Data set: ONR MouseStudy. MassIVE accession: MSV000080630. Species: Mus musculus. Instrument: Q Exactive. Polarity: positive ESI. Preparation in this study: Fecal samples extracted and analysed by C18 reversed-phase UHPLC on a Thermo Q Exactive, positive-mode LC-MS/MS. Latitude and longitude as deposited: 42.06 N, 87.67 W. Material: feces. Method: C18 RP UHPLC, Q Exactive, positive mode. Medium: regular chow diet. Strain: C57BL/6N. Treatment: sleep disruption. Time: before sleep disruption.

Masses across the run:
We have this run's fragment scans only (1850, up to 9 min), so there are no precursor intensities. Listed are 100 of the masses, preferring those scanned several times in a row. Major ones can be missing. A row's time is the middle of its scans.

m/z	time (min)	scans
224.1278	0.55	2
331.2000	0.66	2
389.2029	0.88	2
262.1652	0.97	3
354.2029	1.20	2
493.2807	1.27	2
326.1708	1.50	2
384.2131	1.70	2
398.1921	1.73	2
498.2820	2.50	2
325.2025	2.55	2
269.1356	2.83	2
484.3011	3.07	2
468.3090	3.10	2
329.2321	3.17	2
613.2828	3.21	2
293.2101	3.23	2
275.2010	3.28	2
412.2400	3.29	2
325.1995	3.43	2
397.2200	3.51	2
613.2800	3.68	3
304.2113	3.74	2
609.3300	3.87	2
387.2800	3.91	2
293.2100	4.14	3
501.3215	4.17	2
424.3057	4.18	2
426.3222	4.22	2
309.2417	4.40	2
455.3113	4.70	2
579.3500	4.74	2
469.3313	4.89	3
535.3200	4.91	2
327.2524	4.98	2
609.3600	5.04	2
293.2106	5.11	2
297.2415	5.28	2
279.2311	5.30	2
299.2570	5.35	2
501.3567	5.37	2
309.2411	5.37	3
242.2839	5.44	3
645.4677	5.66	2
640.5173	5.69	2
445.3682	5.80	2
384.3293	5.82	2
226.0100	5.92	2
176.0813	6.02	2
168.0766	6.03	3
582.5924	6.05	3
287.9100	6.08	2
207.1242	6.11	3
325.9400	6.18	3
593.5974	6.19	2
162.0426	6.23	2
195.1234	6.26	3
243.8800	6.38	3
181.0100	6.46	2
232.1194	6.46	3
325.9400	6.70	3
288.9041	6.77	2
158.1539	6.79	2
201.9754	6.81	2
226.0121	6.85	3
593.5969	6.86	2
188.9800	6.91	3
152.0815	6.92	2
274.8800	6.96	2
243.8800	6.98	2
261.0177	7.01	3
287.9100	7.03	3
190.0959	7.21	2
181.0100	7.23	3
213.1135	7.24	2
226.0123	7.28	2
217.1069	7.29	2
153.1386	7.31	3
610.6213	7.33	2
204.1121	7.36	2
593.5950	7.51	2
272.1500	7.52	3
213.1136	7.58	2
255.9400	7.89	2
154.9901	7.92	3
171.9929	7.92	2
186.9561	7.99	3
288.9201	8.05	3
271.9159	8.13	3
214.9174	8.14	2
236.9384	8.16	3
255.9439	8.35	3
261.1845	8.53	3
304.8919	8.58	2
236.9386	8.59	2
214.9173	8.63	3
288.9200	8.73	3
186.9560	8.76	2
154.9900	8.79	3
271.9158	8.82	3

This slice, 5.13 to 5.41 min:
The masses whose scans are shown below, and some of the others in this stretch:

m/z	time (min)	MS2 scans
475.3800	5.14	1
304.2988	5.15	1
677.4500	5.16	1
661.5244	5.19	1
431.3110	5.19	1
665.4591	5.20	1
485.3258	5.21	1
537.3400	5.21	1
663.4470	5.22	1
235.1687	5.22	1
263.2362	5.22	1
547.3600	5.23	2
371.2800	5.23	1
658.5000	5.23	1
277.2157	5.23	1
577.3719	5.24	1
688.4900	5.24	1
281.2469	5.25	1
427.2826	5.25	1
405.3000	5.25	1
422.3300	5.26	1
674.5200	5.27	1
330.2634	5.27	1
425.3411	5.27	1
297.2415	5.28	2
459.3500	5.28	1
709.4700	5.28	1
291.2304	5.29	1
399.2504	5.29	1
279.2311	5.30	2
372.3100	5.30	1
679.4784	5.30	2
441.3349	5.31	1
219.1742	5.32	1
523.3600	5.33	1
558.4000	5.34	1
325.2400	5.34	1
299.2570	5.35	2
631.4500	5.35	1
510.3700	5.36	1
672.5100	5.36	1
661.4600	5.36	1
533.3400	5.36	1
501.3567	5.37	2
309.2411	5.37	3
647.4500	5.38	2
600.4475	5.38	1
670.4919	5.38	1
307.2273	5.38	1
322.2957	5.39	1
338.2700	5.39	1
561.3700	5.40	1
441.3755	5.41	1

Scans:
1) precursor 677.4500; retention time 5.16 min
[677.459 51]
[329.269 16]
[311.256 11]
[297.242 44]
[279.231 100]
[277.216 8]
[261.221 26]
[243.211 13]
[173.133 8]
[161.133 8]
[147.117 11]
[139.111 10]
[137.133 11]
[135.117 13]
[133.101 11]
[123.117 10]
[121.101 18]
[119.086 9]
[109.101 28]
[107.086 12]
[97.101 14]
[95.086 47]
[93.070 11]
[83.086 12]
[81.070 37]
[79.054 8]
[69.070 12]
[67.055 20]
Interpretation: Candidate ion formulas, none certain: C35H65O12+, score 0.26. Small ions: 173.133 C13H17+, 161.133 C12H17+, 147.117 C11H15+, 137.133 C10H17+, 135.117 C10H15+, 123.117 C9H15+, 119.086 C9H11+, 109.101 C8H13+, 107.086 C8H11+, 97.101 C7H13+, 95.086 C7H11+, 93.070 C7H9+, 83.086 C6H11+, 81.070 C6H9+, 79.054 C6H7+, 69.070 C5H9+, 67.055 C5H7+.

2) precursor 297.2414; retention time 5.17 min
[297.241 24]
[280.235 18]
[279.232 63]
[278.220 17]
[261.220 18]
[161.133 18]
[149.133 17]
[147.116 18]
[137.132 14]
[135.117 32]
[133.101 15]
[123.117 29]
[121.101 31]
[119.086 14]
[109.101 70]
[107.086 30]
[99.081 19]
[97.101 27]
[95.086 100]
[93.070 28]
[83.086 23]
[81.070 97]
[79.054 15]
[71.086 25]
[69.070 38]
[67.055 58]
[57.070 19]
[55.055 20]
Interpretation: Ion formula C18H33O3+; adduct and structure open.
Annotated peaks: m/z 55.055 C4H7+; m/z 57.070 C4H9+; m/z 67.055 C5H7+; m/z 69.070 C5H9+; m/z 71.086 C5H11+; m/z 79.054 C6H7+; m/z 81.070 C6H9+; m/z 83.086 C6H11+; m/z 93.070 C7H9+; m/z 95.086 C7H11+; m/z 97.101 C7H13+; m/z 99.081 C6H11O+; m/z 107.086 C8H11+; m/z 109.101 C8H13+; m/z 119.086 C9H11+; m/z 123.117 C9H15+; m/z 135.117 C10H15+; m/z 137.132 C10H17+; m/z 147.116 C11H15+; m/z 149.133 C11H17+; m/z 161.133 C12H17+; m/z 261.220 C18H29O+ (2 H2O lost); m/z 279.232 C18H31O2+ (H2O lost); m/z 297.241 C18H33O3+ precursor

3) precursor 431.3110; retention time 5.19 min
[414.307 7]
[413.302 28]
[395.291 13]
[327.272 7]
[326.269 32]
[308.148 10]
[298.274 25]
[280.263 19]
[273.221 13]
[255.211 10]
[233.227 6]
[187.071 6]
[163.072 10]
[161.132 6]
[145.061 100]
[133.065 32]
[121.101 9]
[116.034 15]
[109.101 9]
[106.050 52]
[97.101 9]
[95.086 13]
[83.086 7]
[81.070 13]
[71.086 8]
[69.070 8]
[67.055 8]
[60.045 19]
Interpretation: Likely formula C22H42N2O6 ([M+H]+, ion C22H43N2O6+). Class: Carboxylic acids and derivatives.
Annotated peaks: m/z 60.045 C2H6NO+; m/z 67.055 C5H7+; m/z 69.070 C5H9+; m/z 71.086 C5H11+; m/z 81.070 C6H9+; m/z 83.086 C6H11+; m/z 95.086 C7H11+; m/z 97.101 C7H13+; m/z 106.050 C3H8NO3+; m/z 109.101 C8H13+; m/z 116.034 C4H6NO3+; m/z 133.065 C9H9O+; m/z 145.061 C5H9N2O3+; m/z 161.132 C12H17+; m/z 163.072 C5H11N2O4+; m/z 187.071 C7H11N2O4+; m/z 233.227 C17H29+; m/z 255.211 C19H27+; m/z 273.221 C19H29O+; m/z 280.263 C18H34NO+; m/z 298.274 C18H36NO2+; m/z 326.269 C19H36NO3+; m/z 395.291 C22H39N2O4+ (2 H2O lost); m/z 413.302 C22H41N2O5+ (H2O lost)

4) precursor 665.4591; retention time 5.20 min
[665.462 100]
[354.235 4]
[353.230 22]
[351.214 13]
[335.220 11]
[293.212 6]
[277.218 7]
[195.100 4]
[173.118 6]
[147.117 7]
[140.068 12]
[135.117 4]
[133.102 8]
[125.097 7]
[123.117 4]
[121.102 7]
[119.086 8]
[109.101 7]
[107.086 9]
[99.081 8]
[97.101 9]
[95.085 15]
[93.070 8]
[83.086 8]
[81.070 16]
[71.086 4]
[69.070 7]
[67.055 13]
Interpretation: Tentative composition C36H66NaO9+.
Annotated peaks: m/z 67.055 C5H7+; m/z 69.070 C5H9+; m/z 71.086 C5H11+; m/z 81.070 C6H9+; m/z 83.086 C6H11+; m/z 93.070 C7H9+; m/z 95.085 C7H11+; m/z 97.101 C7H13+; m/z 99.081 C6H11O+; m/z 107.086 C8H11+; m/z 109.101 C8H13+; m/z 119.086 C9H11+; m/z 123.117 C9H15+; m/z 125.097 C8H13O+; m/z 135.117 C10H15+; m/z 147.117 C11H15+; m/z 173.118 C9H17O3+; m/z 277.218 C18H29O2+; m/z 293.212 C18H29O3+; m/z 665.462 C36H66NaO9+ precursor

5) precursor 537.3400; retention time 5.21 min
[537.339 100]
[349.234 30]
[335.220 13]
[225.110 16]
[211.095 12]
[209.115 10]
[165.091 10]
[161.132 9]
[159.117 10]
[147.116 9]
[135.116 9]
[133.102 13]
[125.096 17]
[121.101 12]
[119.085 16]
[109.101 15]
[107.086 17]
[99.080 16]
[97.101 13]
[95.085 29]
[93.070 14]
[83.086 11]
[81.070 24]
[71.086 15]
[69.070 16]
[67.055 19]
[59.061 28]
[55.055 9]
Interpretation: Tentative composition C28H50NaO8+.
Annotated peaks: m/z 55.055 C4H7+; m/z 67.055 C5H7+; m/z 69.070 C5H9+; m/z 71.086 C5H11+; m/z 81.070 C6H9+; m/z 83.086 C6H11+; m/z 93.070 C7H9+; m/z 95.085 C7H11+; m/z 97.101 C7H13+; m/z 99.080 C6H11O+; m/z 107.086 C8H11+; m/z 109.101 C8H13+; m/z 119.085 C9H11+; m/z 125.096 C8H13O+; m/z 135.116 C10H15+; m/z 147.116 C11H15+; m/z 159.117 C12H15+; m/z 161.132 C12H17+; m/z 165.091 C10H13O2+; m/z 209.115 C10H18NaO3+; m/z 211.095 C9H16NaO4+; m/z 225.110 C10H18NaO4+; m/z 349.234 C19H34NaO4+; m/z 537.339 C28H50NaO8+ precursor

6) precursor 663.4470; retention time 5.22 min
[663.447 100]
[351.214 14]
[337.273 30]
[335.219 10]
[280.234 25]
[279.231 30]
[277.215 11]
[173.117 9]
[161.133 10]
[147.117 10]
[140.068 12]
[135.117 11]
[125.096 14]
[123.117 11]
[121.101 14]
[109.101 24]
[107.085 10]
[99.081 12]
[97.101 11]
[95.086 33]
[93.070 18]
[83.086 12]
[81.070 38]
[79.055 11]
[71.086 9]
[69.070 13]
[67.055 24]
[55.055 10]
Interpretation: Candidate ion formulas, none certain: C39H59N4O5+, score 0.09. Small ions: 161.133 C12H17+, 147.117 C11H15+, 135.117 C10H15+, 123.117 C9H15+, 109.101 C8H13+, 107.085 C8H11+, 97.101 C7H13+, 95.086 C7H11+, 93.070 C7H9+, 83.086 C6H11+, 81.070 C6H9+, 79.055 C6H7+, 71.086 C5H11+, 69.070 C5H9+, 67.055 C5H7+, 55.055 C4H7+.

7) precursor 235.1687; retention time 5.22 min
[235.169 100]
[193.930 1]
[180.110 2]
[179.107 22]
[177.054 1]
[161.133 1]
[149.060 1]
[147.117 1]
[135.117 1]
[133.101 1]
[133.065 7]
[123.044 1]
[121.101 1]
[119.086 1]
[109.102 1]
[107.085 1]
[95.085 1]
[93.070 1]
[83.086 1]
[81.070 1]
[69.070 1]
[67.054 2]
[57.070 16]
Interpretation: [M+H]+ of C15H22O2, probably 3,5-Ditert-butyl-4-hydroxybenzaldehyde, CC(C)(C)c1cc(C=O)cc(C(C)(C)C)c1O.
Possible structures for C15H22O2 [M+H]+ (probability): 3,5-Ditert-butyl-4-hydroxybenzaldehyde, CC(C)(C)c1cc(C=O)cc(C(C)(C)C)c1O, p=0.84; 3,5-Di-tert-butylsalicylaldehyde, CC(C)(C)c1cc(C=O)c(O)c(C(C)(C)C)c1, p=0.06; other, p=0.10
Annotated peaks: m/z 57.070 C4H9+ (piece *C(C)(C)C); m/z 67.054 C5H7+; m/z 93.070 C7H9+; m/z 95.085 C7H11+; m/z 107.085 C8H11+; m/z 133.065 C9H9O+; m/z 161.133 C12H17+ (C3H6O2 lost); m/z 179.107 C11H15O2+ (piece *c1cc(C=O)cc(C(C)(C)C)c1O); m/z 235.169 C15H23O2+ precursor

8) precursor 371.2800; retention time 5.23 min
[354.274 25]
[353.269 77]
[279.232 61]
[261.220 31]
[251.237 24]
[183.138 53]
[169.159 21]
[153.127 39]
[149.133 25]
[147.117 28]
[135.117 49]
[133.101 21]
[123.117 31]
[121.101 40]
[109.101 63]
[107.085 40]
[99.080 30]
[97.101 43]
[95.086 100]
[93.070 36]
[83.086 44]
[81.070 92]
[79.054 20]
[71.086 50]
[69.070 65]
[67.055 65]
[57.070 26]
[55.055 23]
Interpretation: Ion formula C21H39O5+; adduct and structure open.
Annotated peaks: m/z 55.055 C4H7+; m/z 57.070 C4H9+; m/z 67.055 C5H7+; m/z 69.070 C5H9+; m/z 71.086 C5H11+; m/z 79.054 C6H7+; m/z 81.070 C6H9+; m/z 83.086 C6H11+; m/z 93.070 C7H9+; m/z 95.086 C7H11+; m/z 97.101 C7H13+; m/z 99.080 C6H11O+; m/z 107.085 C8H11+; m/z 109.101 C8H13+; m/z 123.117 C9H15+; m/z 135.117 C10H15+; m/z 147.117 C11H15+; m/z 149.133 C11H17+; m/z 153.127 C10H17O+; m/z 169.159 C11H21O+; m/z 183.138 C11H19O2+; m/z 251.237 C17H31O+; m/z 261.220 C18H29O+; m/z 279.232 C18H31O2+ (C3H8O3 lost); m/z 353.269 C21H37O4+ (H2O lost)

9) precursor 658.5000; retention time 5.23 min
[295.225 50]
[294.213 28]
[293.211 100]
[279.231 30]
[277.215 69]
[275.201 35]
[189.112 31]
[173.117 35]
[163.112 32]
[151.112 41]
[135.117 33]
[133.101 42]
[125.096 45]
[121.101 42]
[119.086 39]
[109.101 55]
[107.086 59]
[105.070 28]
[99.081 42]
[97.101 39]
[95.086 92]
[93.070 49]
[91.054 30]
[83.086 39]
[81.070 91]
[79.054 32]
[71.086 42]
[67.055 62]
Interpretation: Candidate ion formulas, none certain: C40H68NO6+, score 0.16. Small ions: 135.117 C10H15+, 119.086 C9H11+, 109.101 C8H13+, 107.086 C8H11+, 105.070 C8H9+, 97.101 C7H13+, 95.086 C7H11+, 93.070 C7H9+, 91.054 C7H7+, 83.086 C6H11+, 81.070 C6H9+, 79.054 C6H7+, 71.086 C5H11+, 67.055 C5H7+.

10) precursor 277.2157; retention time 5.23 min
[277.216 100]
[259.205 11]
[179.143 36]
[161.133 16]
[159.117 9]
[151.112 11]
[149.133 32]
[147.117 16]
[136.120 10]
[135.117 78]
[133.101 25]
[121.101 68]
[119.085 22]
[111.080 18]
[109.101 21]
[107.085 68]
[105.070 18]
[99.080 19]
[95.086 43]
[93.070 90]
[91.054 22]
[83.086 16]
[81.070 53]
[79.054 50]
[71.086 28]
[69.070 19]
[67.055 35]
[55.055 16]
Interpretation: Ion formula C18H29O2+; adduct and structure open.
Annotated peaks: m/z 55.055 C4H7+; m/z 67.055 C5H7+; m/z 69.070 C5H9+; m/z 71.086 C5H11+; m/z 79.054 C6H7+; m/z 81.070 C6H9+; m/z 83.086 C6H11+; m/z 91.054 C7H7+; m/z 93.070 C7H9+; m/z 95.086 C7H11+; m/z 99.080 C6H11O+; m/z 105.070 C8H9+; m/z 107.085 C8H11+; m/z 109.101 C8H13+; m/z 111.080 C7H11O+; m/z 119.085 C9H11+; m/z 135.117 C10H15+; m/z 147.117 C11H15+; m/z 149.133 C11H17+; m/z 151.112 C10H15O+; m/z 159.117 C12H15+; m/z 161.133 C12H17+; m/z 179.143 C12H19O+ (C6H10O lost); m/z 259.205 C18H27O+ (H2O lost); m/z 277.216 C18H29O2+ precursor

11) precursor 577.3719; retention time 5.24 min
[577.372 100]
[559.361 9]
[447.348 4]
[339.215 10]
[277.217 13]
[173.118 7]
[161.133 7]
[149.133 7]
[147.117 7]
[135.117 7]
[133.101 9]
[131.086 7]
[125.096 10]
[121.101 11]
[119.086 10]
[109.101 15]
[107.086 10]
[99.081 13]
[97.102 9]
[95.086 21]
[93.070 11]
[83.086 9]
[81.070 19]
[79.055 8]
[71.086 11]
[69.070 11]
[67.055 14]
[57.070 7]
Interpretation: Candidate ion formulas, none certain: C33H53O8+, score 0.72; C28H53N2O10+, score 0.10. The first would be C33H52O8 as [M+H]+. Assuming C33H53O8+: fragment formulas: 559.361 C33H51O7+, 447.348 C28H47O4+, 339.215 C19H31O5+, 277.217 C18H29O2+, 173.118 C9H17O3+, 161.133 C12H17+, 149.133 C11H17+, 147.117 C11H15+, 135.117 C10H15+, 131.086 C10H11+, 125.096 C8H13O+, 119.086 C9H11+, 109.101 C8H13+, 107.086 C8H11+, 99.081 C6H11O+, 97.102 C7H13+, 95.086 C7H11+, 93.070 C7H9+, 83.086 C6H11+, 81.070 C6H9+, 79.055 C6H7+, 71.086 C5H11+, 69.070 C5H9+, 67.055 C5H7+, 57.070 C4H9+. Losses from the precursor: H2O to 559.361.

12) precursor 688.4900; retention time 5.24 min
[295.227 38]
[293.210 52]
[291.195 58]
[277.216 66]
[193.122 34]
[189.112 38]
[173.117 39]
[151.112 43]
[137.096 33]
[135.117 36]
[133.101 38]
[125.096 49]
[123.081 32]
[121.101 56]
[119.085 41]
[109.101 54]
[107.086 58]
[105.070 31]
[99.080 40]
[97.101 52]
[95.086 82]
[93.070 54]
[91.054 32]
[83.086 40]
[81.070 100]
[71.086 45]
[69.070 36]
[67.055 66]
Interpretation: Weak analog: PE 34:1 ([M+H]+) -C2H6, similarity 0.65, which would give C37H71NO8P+. Candidate ion formulas, none certain: C37H71NO8P+, score 0.50. The first would be C37H70NO8P as [M+H]+. Assuming C37H71NO8P+: assigned ions: 295.227 C18H31O3+, 293.210 C18H29O3+, 291.195 C18H27O3+, 277.216 C18H29O2+, 193.122 C12H17O2+, 189.112 C9H17O4+, 173.117 C9H17O3+, 151.112 C10H15O+, 137.096 C9H13O+, 135.117 C10H15+, 125.096 C8H13O+, 123.081 C8H11O+, 119.085 C9H11+, 109.101 C8H13+, 107.086 C8H11+, 105.070 C8H9+, 99.080 C6H11O+, 97.101 C7H13+, 95.086 C7H11+, 93.070 C7H9+, 91.054 C7H7+, 83.086 C6H11+, 81.070 C6H9+, 71.086 C5H11+, 69.070 C5H9+, 67.055 C5H7+.

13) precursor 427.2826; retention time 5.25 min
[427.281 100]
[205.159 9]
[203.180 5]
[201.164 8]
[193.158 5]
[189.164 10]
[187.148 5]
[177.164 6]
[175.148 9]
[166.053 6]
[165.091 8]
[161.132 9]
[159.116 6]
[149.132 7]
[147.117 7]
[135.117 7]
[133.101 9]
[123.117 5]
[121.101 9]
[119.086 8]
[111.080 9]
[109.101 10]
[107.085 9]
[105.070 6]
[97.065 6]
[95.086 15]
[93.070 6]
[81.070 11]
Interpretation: Small ions: 161.132 C12H17+, 159.116 C12H15+, 149.132 C11H17+, 147.117 C11H15+, 135.117 C10H15+, 123.117 C9H15+, 119.086 C9H11+, 109.101 C8H13+, 107.085 C8H11+, 105.070 C8H9+, 95.086 C7H11+, 93.070 C7H9+, 81.070 C6H9+.

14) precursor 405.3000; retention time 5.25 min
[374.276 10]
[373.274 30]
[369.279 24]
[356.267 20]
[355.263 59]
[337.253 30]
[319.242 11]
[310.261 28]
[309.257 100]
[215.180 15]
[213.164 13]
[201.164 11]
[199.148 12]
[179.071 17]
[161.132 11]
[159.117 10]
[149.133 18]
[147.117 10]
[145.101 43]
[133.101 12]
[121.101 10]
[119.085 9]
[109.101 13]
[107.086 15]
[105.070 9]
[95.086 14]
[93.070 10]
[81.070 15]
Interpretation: [M+H]+, C25H40O4, C(CC(=O)OC)C(C)C1CCC2C3CCC4CC(O)CCC4(C)C3CC(=O)C12C, methyl (3alpha)-3-hydroxy-12-oxocholan-24-oate [level 2].
Annotated peaks: m/z 81.070 C6H9+; m/z 93.070 C7H9+; m/z 95.086 C7H11+; m/z 105.070 C8H9+; m/z 107.086 C8H11+; m/z 109.101 C8H13+; m/z 119.085 C9H11+; m/z 145.101 C11H13+; m/z 147.117 C11H15+; m/z 149.133 C11H17+; m/z 159.117 C12H15+; m/z 161.132 C12H17+; m/z 199.148 C15H19+; m/z 201.164 C15H21+; m/z 213.164 C16H21+; m/z 215.180 C16H23+; m/z 309.257 C23H33+; m/z 319.242 C24H31+; m/z 337.253 C24H33O+; m/z 355.263 C24H35O2+; m/z 369.279 C25H37O2+ (2 H2O lost); m/z 373.274 C24H37O3+ (CH4O lost)

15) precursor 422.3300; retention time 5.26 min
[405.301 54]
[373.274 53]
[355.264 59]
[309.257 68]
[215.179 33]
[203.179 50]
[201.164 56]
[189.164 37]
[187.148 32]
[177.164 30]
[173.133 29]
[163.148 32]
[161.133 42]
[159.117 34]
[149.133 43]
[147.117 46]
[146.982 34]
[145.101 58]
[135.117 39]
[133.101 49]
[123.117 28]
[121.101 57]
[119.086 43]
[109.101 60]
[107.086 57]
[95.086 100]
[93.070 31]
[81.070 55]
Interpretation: Likely formula C25H40O4 ([M+NH4]+, ion C25H44NO4+). A better scan would help confirm this.
Annotated peaks: m/z 81.070 C6H9+; m/z 93.070 C7H9+; m/z 95.086 C7H11+; m/z 107.086 C8H11+; m/z 109.101 C8H13+; m/z 119.086 C9H11+; m/z 123.117 C9H15+; m/z 135.117 C10H15+; m/z 145.101 C11H13+; m/z 147.117 C11H15+; m/z 149.133 C11H17+; m/z 159.117 C12H15+; m/z 161.133 C12H17+; m/z 163.148 C12H19+; m/z 173.133 C13H17+; m/z 177.164 C13H21+; m/z 187.148 C14H19+; m/z 189.164 C14H21+; m/z 201.164 C15H21+; m/z 203.179 C15H23+; m/z 215.179 C16H23+; m/z 309.257 C23H33+; m/z 355.264 C24H35O2+; m/z 373.274 C24H37O3+; m/z 405.301 C25H41O4+ (NH3 lost)

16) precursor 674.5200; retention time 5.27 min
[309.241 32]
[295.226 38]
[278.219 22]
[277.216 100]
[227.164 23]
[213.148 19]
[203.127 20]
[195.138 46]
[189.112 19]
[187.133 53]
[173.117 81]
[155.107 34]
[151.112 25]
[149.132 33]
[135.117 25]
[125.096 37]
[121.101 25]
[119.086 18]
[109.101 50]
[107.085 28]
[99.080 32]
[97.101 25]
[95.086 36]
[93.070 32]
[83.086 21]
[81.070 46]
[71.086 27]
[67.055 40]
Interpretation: Candidate ion formulas, none certain: C37H72NO9+, score 0.37. Small ions: 149.132 C11H17+, 135.117 C10H15+, 119.086 C9H11+, 109.101 C8H13+, 107.085 C8H11+, 97.101 C7H13+, 95.086 C7H11+, 93.070 C7H9+, 83.086 C6H11+, 81.070 C6H9+, 71.086 C5H11+, 67.055 C5H7+.

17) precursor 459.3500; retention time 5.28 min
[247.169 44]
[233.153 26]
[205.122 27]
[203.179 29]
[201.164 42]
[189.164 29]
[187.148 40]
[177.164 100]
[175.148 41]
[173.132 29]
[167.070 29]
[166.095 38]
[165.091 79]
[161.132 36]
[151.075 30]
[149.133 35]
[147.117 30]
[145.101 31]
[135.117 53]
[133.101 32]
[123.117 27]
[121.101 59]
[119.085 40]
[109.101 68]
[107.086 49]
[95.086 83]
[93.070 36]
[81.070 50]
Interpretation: Likely formula C29H46O4 ([M+H]+, ion C29H47O4+). Class: Prenol lipids.
Annotated peaks: m/z 81.070 C6H9+; m/z 93.070 C7H9+; m/z 95.086 C7H11+; m/z 107.086 C8H11+; m/z 109.101 C8H13+; m/z 119.085 C9H11+; m/z 123.117 C9H15+; m/z 135.117 C10H15+; m/z 145.101 C11H13+; m/z 147.117 C11H15+; m/z 149.133 C11H17+; m/z 151.075 C9H11O2+; m/z 161.132 C12H17+; m/z 165.091 C10H13O2+; m/z 167.070 C9H11O3+; m/z 173.132 C13H17+; m/z 175.148 C13H19+; m/z 177.164 C13H21+; m/z 187.148 C14H19+; m/z 189.164 C14H21+; m/z 201.164 C15H21+; m/z 203.179 C15H23+; m/z 205.122 C13H17O2+; m/z 233.153 C15H21O2+; m/z 247.169 C16H23O2+

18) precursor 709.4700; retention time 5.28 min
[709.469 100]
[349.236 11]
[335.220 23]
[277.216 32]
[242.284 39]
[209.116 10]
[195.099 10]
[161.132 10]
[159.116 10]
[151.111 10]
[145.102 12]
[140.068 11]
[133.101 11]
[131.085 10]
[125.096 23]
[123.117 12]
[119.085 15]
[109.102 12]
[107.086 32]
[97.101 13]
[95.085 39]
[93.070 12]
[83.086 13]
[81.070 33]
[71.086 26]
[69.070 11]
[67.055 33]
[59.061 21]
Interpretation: Small ions: 145.102 C11H13+, 131.085 C10H11+, 123.117 C9H15+, 119.085 C9H11+, 109.102 C8H13+, 107.086 C8H11+, 97.101 C7H13+, 95.085 C7H11+, 93.070 C7H9+, 83.086 C6H11+, 81.070 C6H9+, 71.086 C5H11+, 69.070 C5H9+, 67.055 C5H7+, 59.061 C2H7N2+.

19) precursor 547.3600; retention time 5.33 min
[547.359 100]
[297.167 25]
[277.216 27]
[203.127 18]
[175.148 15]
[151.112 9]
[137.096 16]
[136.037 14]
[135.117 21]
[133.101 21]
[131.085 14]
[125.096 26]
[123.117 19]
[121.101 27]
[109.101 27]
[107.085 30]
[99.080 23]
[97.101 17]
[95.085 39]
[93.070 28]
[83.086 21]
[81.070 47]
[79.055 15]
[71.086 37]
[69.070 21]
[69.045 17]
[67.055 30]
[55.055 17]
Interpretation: Ion formula C30H52NaO7+; adduct and structure open. This ion alone may not settle the call.
Annotated peaks: m/z 55.055 C4H7+; m/z 67.055 C5H7+; m/z 69.070 C5H9+; m/z 71.086 C5H11+; m/z 79.055 C6H7+; m/z 81.070 C6H9+; m/z 83.086 C6H11+; m/z 93.070 C7H9+; m/z 95.085 C7H11+; m/z 97.101 C7H13+; m/z 99.080 C6H11O+; m/z 107.085 C8H11+; m/z 109.101 C8H13+; m/z 123.117 C9H15+; m/z 125.096 C8H13O+; m/z 131.085 C10H11+; m/z 135.117 C10H15+; m/z 137.096 C9H13O+; m/z 151.112 C10H15O+; m/z 175.148 C13H19+; m/z 203.127 C10H19O4+; m/z 277.216 C18H29O2+; m/z 297.167 C14H26NaO5+; m/z 547.359 C30H52NaO7+ precursor

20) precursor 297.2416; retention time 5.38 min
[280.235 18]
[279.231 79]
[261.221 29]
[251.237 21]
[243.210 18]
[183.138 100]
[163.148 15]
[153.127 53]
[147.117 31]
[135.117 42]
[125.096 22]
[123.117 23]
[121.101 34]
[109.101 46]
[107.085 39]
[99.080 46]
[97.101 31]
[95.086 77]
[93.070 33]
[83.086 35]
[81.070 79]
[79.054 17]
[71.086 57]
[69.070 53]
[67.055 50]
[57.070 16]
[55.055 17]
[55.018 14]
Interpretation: Ion formula C18H33O3+; adduct and structure open.
Annotated peaks: m/z 55.018 C3H3O+; m/z 55.055 C4H7+; m/z 57.070 C4H9+; m/z 67.055 C5H7+; m/z 69.070 C5H9+; m/z 71.086 C5H11+; m/z 79.054 C6H7+; m/z 81.070 C6H9+; m/z 83.086 C6H11+; m/z 93.070 C7H9+; m/z 95.086 C7H11+; m/z 97.101 C7H13+; m/z 99.080 C6H11O+; m/z 107.085 C8H11+; m/z 109.101 C8H13+; m/z 123.117 C9H15+; m/z 125.096 C8H13O+; m/z 135.117 C10H15+; m/z 147.117 C11H15+; m/z 153.127 C10H17O+; m/z 163.148 C12H19+; m/z 183.138 C11H19O2+; m/z 243.210 C18H27+ (3 H2O lost); m/z 251.237 C17H31O+ (CH2O2 lost); m/z 261.221 C18H29O+ (2 H2O lost); m/z 279.231 C18H31O2+ (H2O lost)

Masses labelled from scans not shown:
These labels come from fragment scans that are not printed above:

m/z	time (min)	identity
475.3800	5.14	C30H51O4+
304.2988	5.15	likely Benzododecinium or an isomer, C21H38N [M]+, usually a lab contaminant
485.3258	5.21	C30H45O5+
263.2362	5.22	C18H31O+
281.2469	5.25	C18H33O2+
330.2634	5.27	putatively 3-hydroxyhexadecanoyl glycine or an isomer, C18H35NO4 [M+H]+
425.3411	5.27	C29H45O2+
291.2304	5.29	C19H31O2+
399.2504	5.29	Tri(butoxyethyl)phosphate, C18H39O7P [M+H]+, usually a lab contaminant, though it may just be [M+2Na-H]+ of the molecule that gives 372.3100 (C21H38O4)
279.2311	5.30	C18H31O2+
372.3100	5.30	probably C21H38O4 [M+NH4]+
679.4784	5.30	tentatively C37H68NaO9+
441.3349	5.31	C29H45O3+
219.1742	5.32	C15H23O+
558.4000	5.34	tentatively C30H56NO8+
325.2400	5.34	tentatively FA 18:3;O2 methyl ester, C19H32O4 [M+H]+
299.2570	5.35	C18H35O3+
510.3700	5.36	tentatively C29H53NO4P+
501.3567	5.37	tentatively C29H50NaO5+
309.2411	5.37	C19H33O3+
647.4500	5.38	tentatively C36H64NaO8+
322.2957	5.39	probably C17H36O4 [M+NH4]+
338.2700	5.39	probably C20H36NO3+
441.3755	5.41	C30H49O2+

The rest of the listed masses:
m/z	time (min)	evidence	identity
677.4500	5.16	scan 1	not assigned
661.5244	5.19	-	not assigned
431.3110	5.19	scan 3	probably C22H42N2O6 [M+H]+
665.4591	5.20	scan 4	tentatively C36H66NaO9+
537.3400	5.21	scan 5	tentatively C28H50NaO8+
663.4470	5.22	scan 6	not assigned
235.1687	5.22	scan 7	likely 3,5-Ditert-butyl-4-hydroxybenzaldehyde, C15H22O2 [M+H]+, usually a lab contaminant
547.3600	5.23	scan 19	probably C30H52NaO7+
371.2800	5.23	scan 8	C21H39O5+
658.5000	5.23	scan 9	not assigned
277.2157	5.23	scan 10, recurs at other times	C18H29O2+ (perhaps background, or a peak's tail)
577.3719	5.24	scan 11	not assigned
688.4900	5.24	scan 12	not assigned
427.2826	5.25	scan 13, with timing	probably [M+Na]+ of the molecule that gives 405.3000 (C25H40O4)
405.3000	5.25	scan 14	putatively methyl (3alpha)-3-hydroxy-12-oxocholan-24-oate, C25H40O4 [M+H]+
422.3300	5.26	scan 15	probably C25H40O4 [M+NH4]+
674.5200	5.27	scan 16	not assigned
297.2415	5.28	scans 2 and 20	C18H33O3+
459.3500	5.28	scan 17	probably C29H46O4 [M+H]+
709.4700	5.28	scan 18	not assigned
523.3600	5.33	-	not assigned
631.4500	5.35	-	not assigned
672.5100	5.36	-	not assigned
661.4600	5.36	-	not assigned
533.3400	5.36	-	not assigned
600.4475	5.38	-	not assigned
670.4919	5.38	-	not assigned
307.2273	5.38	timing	probably [M+H-H2O]+ of the molecule that gives 325.2400 (tentatively FA 18:3;O2 methyl ester)
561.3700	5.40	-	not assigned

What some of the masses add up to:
- At 5.25 min, 2 masses probably come from one molecule, putatively methyl (3alpha)-3-hydroxy-12-oxocholan-24-oate (C25H40O4): 405.3000 [M+H]+ and 427.2826 [M+Na]+.
- At 5.34 min, 2 masses probably come from one molecule, tentatively FA 18:3;O2 methyl ester (C19H32O4): 325.2400 [M+H]+ and 307.2273 [M+H-H2O]+.